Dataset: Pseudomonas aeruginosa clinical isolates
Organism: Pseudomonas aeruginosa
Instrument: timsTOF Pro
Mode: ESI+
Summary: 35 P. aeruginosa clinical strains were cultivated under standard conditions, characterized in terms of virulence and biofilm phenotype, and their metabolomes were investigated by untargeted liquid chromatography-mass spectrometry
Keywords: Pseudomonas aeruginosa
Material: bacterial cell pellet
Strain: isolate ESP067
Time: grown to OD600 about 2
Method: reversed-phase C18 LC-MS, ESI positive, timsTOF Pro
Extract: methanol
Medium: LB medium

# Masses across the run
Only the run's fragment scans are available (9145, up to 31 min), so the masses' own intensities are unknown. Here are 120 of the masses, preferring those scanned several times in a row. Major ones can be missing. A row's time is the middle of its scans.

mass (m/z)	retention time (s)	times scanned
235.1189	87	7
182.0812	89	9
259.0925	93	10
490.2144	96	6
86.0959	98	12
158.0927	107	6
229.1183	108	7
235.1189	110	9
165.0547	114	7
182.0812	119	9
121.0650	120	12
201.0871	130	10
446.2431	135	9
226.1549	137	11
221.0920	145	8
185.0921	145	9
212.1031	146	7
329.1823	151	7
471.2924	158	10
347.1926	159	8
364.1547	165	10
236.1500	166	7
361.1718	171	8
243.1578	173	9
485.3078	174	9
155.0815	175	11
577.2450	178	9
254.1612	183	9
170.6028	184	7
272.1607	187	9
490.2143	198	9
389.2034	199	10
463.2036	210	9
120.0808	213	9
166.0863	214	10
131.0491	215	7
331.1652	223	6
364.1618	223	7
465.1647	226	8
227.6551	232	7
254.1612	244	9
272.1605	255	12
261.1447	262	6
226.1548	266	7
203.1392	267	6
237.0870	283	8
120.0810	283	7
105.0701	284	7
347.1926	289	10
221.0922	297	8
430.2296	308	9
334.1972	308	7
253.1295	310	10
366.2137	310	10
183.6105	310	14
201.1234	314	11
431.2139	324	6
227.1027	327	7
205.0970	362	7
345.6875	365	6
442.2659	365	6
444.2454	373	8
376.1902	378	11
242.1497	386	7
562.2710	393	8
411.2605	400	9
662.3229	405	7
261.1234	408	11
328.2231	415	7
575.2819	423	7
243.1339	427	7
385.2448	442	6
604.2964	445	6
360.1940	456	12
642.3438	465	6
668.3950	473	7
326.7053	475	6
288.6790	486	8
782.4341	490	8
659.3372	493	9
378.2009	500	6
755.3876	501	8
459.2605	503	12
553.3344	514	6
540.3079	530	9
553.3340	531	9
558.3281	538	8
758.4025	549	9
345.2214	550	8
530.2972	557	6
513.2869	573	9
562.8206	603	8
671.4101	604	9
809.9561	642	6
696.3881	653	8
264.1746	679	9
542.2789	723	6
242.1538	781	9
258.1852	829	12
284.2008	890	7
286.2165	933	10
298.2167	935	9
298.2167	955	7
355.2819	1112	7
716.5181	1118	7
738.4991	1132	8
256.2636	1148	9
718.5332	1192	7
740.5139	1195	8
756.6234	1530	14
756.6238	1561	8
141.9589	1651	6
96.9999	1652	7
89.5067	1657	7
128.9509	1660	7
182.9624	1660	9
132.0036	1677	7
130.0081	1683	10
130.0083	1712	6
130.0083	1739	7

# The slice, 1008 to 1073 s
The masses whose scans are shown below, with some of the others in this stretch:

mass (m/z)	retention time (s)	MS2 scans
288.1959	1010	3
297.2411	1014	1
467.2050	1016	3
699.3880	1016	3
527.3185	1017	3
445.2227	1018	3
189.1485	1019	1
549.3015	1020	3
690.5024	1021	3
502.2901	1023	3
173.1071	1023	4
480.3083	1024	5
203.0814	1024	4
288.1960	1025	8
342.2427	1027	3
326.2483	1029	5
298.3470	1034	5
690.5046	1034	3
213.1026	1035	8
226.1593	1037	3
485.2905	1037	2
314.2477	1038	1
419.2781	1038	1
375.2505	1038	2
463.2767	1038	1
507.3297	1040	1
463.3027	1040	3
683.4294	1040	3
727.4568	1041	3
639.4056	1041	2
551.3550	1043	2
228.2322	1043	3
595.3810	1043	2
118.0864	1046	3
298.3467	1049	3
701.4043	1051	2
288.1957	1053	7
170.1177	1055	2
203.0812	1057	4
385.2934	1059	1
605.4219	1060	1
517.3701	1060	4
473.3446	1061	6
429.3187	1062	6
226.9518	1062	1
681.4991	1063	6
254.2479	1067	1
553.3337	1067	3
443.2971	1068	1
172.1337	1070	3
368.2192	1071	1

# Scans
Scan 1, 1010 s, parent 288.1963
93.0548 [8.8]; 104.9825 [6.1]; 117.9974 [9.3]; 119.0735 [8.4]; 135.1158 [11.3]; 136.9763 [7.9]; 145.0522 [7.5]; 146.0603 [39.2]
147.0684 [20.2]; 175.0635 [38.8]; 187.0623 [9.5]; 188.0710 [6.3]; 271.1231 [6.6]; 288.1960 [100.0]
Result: Ion formula C18H26NO2+; adduct and structure open. Estimated probability 0.94.

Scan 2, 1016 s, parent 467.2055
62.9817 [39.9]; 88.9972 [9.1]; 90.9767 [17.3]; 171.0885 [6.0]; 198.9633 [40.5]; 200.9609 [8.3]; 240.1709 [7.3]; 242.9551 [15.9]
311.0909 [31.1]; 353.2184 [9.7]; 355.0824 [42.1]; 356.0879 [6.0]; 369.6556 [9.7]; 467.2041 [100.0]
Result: Ion formula probably C25H32NaO7+. This scan alone may not settle the call. Much of the strong signal is not assigned to this ion.

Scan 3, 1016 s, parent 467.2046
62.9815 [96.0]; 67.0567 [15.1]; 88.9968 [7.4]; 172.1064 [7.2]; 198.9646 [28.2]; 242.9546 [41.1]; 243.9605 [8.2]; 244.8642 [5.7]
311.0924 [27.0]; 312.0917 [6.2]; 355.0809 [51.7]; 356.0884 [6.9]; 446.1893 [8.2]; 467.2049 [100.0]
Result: Ion formula probably C25H32NaO7+. This scan alone may not settle the call. Much of the strong signal is not assigned to this ion.

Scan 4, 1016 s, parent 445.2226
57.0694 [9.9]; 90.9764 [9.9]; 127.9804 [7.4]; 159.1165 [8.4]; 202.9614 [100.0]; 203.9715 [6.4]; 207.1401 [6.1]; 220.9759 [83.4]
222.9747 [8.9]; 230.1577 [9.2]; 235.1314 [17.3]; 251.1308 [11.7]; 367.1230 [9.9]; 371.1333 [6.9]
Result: Likely Docusate, CCCCC(CC)COC(=O)CC(C(=O)OCC(CC)CCCC)S(=O)(=O)O (C20H38O7S, [M+Na]+). Estimated probability 0.86. Likely class: Fatty Acyls.
Candidates for C20H38O7S [M+Na]+, with the chance of each: Docusate, CCCCC(CC)COC(=O)CC(C(=O)OCC(CC)CCCC)S(=O)(=O)O 0.86 | none of these 0.14

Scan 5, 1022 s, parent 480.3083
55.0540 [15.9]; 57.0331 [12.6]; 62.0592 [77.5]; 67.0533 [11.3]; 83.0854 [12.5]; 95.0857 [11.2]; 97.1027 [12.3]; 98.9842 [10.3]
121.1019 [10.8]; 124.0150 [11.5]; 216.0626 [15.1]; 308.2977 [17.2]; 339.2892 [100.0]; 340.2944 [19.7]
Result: LPE 18:1, C23H46NO7P, [M+H]+; lysophosphatidylethanolamine by its class-specific fragments.

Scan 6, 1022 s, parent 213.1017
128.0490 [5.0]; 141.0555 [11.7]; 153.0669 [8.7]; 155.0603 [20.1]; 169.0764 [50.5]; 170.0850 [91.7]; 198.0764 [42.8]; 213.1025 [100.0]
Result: Neutral formula C13H12N2O ([M+H]+); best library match Harmine, SMILES n1ccc2c([nH]c3cc(OC)ccc32)c1C. (Alkaloids and derivatives > Harmala alkaloids)

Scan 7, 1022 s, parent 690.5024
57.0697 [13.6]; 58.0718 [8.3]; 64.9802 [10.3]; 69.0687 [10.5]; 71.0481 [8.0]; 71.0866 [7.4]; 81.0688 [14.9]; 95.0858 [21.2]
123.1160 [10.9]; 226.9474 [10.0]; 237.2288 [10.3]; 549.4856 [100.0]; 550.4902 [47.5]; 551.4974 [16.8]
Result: Precursor loses C2H8NO4P to 549.4856. Small ions: 95.0858 C7H11+, 57.0697 C4H9+.

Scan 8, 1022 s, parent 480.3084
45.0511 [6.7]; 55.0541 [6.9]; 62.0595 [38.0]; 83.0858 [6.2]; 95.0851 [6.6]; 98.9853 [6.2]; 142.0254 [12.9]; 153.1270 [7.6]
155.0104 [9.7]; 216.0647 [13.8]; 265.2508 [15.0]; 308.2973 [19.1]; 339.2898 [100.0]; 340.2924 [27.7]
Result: Fragments are those of a lysophosphatidylethanolamine. Mass fits LPE 18:1, C23H46NO7P, as [M+H]+.

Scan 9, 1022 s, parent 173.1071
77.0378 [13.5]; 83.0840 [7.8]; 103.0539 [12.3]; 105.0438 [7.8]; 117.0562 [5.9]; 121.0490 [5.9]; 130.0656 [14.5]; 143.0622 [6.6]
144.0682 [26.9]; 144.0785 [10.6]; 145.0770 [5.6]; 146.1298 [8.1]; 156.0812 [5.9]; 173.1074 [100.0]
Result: Ion formula C11H13N2+; adduct and structure open. Estimated probability 0.98.

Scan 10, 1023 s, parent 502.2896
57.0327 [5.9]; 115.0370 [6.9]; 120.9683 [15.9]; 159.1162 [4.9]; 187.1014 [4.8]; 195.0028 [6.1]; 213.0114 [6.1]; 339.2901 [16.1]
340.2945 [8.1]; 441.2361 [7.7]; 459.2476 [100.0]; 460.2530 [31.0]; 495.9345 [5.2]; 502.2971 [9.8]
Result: Elutes with scan 5, and together they fit one molecule, C23H46NO7P, as [M+H]+ there and [M+Na]+ here. That would make the ion C23H46NNaO7P+.

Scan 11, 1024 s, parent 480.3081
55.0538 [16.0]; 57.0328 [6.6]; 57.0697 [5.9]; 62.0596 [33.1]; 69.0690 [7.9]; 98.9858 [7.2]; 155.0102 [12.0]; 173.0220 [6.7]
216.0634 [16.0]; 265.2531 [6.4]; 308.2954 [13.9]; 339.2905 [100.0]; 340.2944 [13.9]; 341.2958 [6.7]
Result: lysophosphatidylethanolamine; LPE 18:1; C23H46NO7P; [M+H]+.

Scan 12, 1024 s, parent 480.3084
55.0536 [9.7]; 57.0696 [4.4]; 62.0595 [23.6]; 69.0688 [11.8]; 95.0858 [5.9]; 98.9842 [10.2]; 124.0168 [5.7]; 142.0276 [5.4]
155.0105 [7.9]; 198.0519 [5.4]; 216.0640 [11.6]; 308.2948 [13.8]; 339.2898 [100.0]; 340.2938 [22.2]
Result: [M+H]+ of LPE 18:1, C23H46NO7P (rule-based lipid annotation).

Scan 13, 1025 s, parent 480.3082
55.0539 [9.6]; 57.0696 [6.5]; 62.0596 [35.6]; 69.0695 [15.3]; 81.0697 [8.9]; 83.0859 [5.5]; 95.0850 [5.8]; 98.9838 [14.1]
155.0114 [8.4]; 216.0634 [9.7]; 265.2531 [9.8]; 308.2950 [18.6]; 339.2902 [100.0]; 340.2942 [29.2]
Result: [M+H]+ of LPE 18:1, C23H46NO7P (rule-based lipid annotation). Double-bond position and branching are not determined.

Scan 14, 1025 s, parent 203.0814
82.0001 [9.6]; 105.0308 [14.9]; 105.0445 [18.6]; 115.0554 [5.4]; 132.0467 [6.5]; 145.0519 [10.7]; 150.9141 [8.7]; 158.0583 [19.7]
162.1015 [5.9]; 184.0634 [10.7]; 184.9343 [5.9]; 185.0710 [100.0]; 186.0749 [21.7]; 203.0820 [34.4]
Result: Likely formula C11H10N2O2 ([M+H]+, ion C11H11N2O2+). Estimated probability 0.95.
Candidates for C11H10N2O2 [M+H]+, with the chance of each: Vasicinone, O=c1c2ccccc2nc2n1CCC2O 0.43 | none of these 0.57

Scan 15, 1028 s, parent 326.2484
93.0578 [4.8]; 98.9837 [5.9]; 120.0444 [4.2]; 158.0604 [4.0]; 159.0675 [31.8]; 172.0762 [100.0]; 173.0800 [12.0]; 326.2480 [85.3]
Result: Likely formula C22H31NO ([M+H]+, ion C22H32NO+). Estimated probability 0.92. Likely class: Quinolines and derivatives.

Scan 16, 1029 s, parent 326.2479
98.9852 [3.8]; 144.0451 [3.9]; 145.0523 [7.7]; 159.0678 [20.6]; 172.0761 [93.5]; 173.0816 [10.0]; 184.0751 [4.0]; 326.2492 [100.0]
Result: Likely formula C22H31NO ([M+H]+, ion C22H32NO+). Estimated probability 0.94. Likely class: Quinolines and derivatives.

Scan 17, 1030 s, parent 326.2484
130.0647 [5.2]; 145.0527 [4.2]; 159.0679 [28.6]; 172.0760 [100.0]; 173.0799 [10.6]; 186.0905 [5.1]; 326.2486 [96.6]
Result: Likely formula C22H31NO ([M+H]+, ion C22H32NO+). Estimated probability 0.94. Likely class: Quinolines and derivatives.

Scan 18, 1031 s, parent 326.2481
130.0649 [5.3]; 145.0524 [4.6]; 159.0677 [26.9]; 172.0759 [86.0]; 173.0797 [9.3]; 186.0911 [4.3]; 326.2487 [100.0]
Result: Likely formula C22H31NO ([M+H]+, ion C22H32NO+). Estimated probability 0.94. Likely class: Quinolines and derivatives.

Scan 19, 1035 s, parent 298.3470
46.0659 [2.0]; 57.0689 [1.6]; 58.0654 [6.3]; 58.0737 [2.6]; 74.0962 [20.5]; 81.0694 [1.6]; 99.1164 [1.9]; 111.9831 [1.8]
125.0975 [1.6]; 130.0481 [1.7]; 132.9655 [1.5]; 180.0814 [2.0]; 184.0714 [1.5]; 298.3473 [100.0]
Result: Ion formula C20H44N+; adduct and structure open. Estimated probability 1.00. Likely class: Organonitrogen compounds.

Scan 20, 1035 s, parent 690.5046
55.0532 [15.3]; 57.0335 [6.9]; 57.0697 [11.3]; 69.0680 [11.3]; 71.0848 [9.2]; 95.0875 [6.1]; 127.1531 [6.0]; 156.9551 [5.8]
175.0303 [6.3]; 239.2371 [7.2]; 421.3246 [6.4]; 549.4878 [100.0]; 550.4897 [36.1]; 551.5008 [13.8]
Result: Lipid: PE 32:1 (C37H72NO8P, [M+H]+).

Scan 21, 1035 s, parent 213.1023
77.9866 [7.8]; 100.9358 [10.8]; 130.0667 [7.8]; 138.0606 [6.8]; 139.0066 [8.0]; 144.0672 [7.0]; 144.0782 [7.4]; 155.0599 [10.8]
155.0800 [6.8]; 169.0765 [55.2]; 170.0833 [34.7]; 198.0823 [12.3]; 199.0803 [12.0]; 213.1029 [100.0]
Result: Likely formula C13H12N2O ([M+H]+, ion C13H13N2O+). Estimated probability 0.91.
Candidates for C13H12N2O [M+H]+, with the chance of each: Harmine, COc1ccc2c(c1)[nH]c1c(C)nccc12 0.43 | 6-Methoxyharman, COc1ccc2[nH]c3c(C)nccc3c2c1 0.08 | 7-methoxy-1-methyl-2H-pyrido[3,4-b]indole, COc1ccc2c3cc[nH]c(C)c-3nc2c1 0.05 | none of these 0.44

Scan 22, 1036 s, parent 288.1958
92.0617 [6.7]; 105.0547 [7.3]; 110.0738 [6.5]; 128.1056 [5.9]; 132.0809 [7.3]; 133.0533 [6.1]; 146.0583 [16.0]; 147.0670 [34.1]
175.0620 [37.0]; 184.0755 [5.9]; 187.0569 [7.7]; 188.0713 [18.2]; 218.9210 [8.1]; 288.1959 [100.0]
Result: Ion formula C18H26NO2+; adduct and structure open. Estimated probability 0.98. Likely class: Quinolines and derivatives.

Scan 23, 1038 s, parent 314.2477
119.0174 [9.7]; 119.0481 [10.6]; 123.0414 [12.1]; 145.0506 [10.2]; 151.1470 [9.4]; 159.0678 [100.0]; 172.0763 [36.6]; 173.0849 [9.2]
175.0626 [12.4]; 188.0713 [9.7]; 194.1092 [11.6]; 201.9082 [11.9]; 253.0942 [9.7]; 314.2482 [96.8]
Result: Likely formula C21H31NO ([M+H]+, ion C21H32NO+). Estimated probability 0.96. Likely class: Quinolines and derivatives.
Candidates for C21H31NO [M+H]+, with the chance of each: 2-Dodecyl-1H-quinolin-4-one, CCCCCCCCCCCCc1cc(=O)c2ccccc2[nH]1 0.38 | none of these 0.62

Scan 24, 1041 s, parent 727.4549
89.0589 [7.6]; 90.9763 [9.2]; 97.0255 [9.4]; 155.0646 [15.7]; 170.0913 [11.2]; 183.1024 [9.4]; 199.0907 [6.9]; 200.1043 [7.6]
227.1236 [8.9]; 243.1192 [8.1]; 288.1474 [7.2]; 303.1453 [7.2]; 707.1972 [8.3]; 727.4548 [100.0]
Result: No confident match or formula.

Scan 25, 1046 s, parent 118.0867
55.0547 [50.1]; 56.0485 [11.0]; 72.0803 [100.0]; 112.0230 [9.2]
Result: Ion formula C5H12NO2+; adduct and structure open. Estimated probability 1.00. Likely class: Carboxylic acids and derivatives.

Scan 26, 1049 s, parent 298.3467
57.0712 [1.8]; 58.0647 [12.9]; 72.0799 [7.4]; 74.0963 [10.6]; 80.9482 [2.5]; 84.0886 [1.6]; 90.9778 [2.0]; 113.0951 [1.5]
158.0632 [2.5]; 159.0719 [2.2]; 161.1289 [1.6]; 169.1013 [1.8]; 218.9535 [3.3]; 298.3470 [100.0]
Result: Ion formula C20H44N+; adduct and structure open. Estimated probability 1.00. Likely class: Organonitrogen compounds.

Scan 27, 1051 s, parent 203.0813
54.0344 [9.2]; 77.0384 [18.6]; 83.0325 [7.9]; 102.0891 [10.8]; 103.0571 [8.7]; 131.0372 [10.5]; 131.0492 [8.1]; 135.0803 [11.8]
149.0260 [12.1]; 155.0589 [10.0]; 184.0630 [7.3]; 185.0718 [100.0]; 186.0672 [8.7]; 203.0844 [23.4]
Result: Likely formula C11H10N2O2 ([M+H]+, ion C11H11N2O2+). Estimated probability 0.95.
Candidates for C11H10N2O2 [M+H]+, with the chance of each: Vasicinone, O=c1c2ccccc2nc2n1CCC2O 0.43 | none of these 0.57

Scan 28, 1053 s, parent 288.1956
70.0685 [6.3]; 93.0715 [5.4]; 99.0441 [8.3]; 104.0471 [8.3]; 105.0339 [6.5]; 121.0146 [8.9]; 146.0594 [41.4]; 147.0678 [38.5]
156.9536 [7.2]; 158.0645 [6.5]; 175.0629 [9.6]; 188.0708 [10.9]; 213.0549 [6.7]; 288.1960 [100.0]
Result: Ion formula C18H26NO2+; adduct and structure open. Estimated probability 0.98.

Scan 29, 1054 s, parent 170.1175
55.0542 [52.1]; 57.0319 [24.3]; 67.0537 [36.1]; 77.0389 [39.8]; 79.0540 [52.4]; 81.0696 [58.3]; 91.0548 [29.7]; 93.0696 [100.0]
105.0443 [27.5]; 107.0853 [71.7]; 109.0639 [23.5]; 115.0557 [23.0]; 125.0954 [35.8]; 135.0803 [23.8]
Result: Ion formula C9H16NO2+; adduct and structure open. Estimated probability 1.00.

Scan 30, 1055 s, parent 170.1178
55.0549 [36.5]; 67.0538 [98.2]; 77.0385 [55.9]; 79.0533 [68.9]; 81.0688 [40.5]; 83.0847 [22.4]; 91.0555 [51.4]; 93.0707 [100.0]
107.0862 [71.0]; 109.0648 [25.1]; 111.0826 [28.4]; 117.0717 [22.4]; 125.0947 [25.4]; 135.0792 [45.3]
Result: Ion formula C9H16NO2+; adduct and structure open. Estimated probability 1.00.

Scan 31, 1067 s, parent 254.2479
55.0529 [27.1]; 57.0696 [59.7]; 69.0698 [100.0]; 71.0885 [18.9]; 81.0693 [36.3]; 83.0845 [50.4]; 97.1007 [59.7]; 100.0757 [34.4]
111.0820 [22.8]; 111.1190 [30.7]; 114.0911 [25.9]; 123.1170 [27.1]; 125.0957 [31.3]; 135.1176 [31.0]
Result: Ion formula C16H32NO+; adduct and structure open. Estimated probability 1.00.

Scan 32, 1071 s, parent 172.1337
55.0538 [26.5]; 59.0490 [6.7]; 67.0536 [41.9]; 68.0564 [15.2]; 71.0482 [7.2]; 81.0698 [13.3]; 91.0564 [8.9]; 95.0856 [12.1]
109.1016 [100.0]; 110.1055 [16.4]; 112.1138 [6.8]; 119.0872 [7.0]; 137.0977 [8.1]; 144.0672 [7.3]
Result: Precursor loses C3H9NO2 to 81.0698. Ion formula C9H18NO2+; adduct and structure open. This scan alone may not settle the call. Estimated probability 0.98.

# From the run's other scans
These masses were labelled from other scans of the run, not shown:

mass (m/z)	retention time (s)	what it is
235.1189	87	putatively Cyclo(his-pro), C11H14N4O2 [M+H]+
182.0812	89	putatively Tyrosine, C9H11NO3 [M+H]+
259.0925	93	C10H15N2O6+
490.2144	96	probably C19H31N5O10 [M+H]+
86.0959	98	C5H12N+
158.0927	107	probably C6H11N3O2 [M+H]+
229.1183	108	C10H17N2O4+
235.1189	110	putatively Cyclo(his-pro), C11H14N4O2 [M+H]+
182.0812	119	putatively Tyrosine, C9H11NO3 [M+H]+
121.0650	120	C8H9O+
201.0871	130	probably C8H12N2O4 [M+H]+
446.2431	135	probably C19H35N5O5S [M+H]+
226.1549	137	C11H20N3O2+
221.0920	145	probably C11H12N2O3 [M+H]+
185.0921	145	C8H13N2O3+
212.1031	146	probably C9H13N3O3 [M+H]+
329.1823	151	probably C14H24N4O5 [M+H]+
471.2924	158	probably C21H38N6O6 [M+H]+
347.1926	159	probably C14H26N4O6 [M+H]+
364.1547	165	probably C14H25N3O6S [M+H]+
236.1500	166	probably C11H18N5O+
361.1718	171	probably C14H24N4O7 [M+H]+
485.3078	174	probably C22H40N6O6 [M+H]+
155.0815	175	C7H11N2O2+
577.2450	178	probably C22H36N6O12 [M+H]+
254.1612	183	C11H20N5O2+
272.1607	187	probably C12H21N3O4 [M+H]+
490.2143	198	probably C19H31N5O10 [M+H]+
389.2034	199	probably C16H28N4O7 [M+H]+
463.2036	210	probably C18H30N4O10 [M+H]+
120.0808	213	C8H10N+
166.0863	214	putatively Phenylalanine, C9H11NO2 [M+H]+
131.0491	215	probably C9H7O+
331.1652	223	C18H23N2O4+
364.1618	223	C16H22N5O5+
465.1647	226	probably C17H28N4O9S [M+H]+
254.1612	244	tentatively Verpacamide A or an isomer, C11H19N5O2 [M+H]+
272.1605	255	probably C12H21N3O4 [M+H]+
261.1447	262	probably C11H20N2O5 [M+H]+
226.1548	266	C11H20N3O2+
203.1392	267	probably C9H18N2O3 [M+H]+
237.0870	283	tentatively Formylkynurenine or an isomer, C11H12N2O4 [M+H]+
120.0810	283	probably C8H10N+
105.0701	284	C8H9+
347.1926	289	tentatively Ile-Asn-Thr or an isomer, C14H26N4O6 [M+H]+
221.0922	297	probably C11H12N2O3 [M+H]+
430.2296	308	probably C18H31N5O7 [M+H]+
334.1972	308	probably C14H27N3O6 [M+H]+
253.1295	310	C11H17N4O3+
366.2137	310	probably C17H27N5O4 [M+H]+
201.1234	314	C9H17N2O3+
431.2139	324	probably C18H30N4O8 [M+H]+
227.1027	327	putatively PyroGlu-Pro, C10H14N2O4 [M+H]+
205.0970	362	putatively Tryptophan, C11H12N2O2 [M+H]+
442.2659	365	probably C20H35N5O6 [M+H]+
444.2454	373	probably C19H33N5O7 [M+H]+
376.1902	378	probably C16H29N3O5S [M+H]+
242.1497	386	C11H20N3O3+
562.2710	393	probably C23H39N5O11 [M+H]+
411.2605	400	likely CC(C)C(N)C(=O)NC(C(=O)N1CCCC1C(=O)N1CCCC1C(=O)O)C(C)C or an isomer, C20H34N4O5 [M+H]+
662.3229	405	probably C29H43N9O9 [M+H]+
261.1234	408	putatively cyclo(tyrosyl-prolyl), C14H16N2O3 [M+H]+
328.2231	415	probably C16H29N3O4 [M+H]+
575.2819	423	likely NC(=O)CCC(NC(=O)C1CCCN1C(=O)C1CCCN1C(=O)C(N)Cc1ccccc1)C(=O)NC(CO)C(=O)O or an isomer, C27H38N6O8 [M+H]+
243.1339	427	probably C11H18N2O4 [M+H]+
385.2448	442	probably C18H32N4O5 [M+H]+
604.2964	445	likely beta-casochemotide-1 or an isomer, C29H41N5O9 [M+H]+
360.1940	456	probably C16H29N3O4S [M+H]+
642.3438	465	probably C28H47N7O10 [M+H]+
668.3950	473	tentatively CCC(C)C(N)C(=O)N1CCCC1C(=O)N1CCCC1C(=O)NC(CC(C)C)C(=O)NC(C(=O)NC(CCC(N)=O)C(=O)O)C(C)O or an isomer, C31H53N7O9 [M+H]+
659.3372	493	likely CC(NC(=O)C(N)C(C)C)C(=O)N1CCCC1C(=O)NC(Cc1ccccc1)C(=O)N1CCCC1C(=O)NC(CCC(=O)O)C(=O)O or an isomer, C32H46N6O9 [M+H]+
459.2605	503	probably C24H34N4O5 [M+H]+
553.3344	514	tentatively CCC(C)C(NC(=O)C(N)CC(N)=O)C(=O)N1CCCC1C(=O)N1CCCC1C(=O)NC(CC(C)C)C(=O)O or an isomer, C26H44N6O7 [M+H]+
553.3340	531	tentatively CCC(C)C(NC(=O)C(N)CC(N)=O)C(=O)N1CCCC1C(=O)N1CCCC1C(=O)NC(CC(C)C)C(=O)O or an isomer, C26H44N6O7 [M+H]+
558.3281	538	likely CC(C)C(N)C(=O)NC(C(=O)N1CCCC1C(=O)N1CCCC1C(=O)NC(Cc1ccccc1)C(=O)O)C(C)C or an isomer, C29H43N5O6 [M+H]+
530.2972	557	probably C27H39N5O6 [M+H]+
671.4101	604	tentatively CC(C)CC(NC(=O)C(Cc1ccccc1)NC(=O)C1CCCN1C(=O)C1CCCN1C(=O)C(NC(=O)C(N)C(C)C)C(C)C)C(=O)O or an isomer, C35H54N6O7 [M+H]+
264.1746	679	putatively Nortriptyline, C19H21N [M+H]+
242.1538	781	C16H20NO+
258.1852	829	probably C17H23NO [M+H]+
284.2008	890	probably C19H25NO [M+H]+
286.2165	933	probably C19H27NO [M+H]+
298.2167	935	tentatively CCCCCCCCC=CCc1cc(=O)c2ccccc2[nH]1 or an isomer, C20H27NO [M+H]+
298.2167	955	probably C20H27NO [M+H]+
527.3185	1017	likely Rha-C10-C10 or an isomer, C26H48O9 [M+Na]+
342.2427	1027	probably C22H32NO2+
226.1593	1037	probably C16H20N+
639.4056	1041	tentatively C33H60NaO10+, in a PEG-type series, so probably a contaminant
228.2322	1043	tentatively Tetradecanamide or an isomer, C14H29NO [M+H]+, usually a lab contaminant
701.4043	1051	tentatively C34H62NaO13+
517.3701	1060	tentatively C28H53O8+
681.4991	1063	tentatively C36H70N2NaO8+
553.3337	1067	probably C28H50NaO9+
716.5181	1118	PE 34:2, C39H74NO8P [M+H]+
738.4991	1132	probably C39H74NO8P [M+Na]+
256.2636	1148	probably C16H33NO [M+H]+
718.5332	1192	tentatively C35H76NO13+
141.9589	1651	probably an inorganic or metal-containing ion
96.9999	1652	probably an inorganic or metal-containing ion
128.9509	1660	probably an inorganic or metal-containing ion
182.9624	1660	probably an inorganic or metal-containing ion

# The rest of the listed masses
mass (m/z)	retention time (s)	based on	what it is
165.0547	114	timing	probably [M+H-NH3]+ of the molecule that gives 182.0812 (putatively Tyrosine)
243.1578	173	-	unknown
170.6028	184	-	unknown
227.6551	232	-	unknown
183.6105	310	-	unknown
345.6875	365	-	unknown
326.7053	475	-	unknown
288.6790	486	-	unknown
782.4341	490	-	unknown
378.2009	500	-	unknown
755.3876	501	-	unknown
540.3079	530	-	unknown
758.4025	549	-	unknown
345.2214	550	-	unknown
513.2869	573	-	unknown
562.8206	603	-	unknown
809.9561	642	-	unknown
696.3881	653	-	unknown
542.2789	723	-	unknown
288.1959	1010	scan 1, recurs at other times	C18H26NO2+ (perhaps background, or a peak's tail)
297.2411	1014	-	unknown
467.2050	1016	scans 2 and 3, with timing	tentatively C25H32NaO7+ (the spectrum may be mixed), though it may just be [M+2Na-H]+ of the molecule that gives 445.2227 (likely Docusate), usually a lab contaminant
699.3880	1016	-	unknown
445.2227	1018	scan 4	likely Docusate, C20H38O7S [M+Na]+, usually a lab contaminant
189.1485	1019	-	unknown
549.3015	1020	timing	probably [M+2Na-H]+ of the molecule that gives 527.3185 (likely Rha-C10-C10 or an isomer)
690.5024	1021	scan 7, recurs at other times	unknown (perhaps background, or a peak's tail)
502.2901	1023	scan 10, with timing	probably [M+Na]+ of the molecule that gives 480.3083 (LPE 18:1)
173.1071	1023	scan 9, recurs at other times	C11H13N2+ (perhaps background, or a peak's tail)
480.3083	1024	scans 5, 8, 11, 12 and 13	LPE 18:1, C23H46NO7P [M+H]+
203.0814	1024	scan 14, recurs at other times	probably C11H10N2O2 [M+H]+ (perhaps background, or a peak's tail)
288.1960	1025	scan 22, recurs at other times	C18H26NO2+ (perhaps background, or a peak's tail)
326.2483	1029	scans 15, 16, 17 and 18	probably C22H31NO [M+H]+
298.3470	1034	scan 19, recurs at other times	C20H44N+ (perhaps background, or a peak's tail)
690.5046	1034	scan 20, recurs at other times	PE 32:1, C37H72NO8P [M+H]+ (perhaps background, or a peak's tail)
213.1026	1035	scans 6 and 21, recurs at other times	putatively Harmine, C13H12N2O [M+H]+ (perhaps background, or a peak's tail)
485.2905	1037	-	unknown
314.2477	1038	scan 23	probably C21H31NO [M+H]+
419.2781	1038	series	likely an ethoxylated polymer, in a series with steps of C2H4O
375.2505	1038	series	likely an ethoxylated polymer, in a series with steps of C2H4O
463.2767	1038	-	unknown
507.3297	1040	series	likely an ethoxylated polymer, in a series with steps of C2H4O
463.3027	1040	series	likely an ethoxylated polymer, in a series with steps of C2H4O
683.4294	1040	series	likely an ethoxylated polymer, in a series with steps of C2H4O
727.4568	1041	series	likely an ethoxylated polymer, in a series with steps of C2H4O
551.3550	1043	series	likely an ethoxylated polymer, in a series with steps of C2H4O
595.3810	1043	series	likely an ethoxylated polymer, in a series with steps of C2H4O
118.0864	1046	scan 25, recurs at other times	C5H12NO2+ (perhaps background, or a peak's tail)
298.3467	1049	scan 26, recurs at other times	C20H44N+ (perhaps background, or a peak's tail)
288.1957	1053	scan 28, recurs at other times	C18H26NO2+ (perhaps background, or a peak's tail)
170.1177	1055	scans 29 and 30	C9H16NO2+
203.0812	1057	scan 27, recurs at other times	probably C11H10N2O2 [M+H]+ (perhaps background, or a peak's tail)
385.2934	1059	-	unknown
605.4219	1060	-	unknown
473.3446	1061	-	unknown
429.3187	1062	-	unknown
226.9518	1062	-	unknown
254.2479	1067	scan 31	C16H32NO+
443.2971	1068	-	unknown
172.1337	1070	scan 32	probably C9H18NO2+
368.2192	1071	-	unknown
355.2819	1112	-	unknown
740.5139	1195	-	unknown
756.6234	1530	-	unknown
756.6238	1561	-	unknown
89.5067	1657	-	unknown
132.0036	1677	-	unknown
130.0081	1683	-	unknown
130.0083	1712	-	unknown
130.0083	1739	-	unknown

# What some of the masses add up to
- At 119 s, 2 masses probably come from one molecule, putatively Tyrosine (C9H11NO3): 182.0812 [M+H]+ and 165.0547 [M+H-NH3]+.
- At 1017 s, 2 masses probably come from one molecule, likely Rha-C10-C10 or an isomer (C26H48O9): 527.3185 [M+Na]+ and 549.3015 [M+2Na-H]+.
- At 1024 s, 2 masses probably come from one molecule, LPE 18:1 (C23H46NO7P): 480.3083 [M+H]+ and 502.2901 [M+Na]+.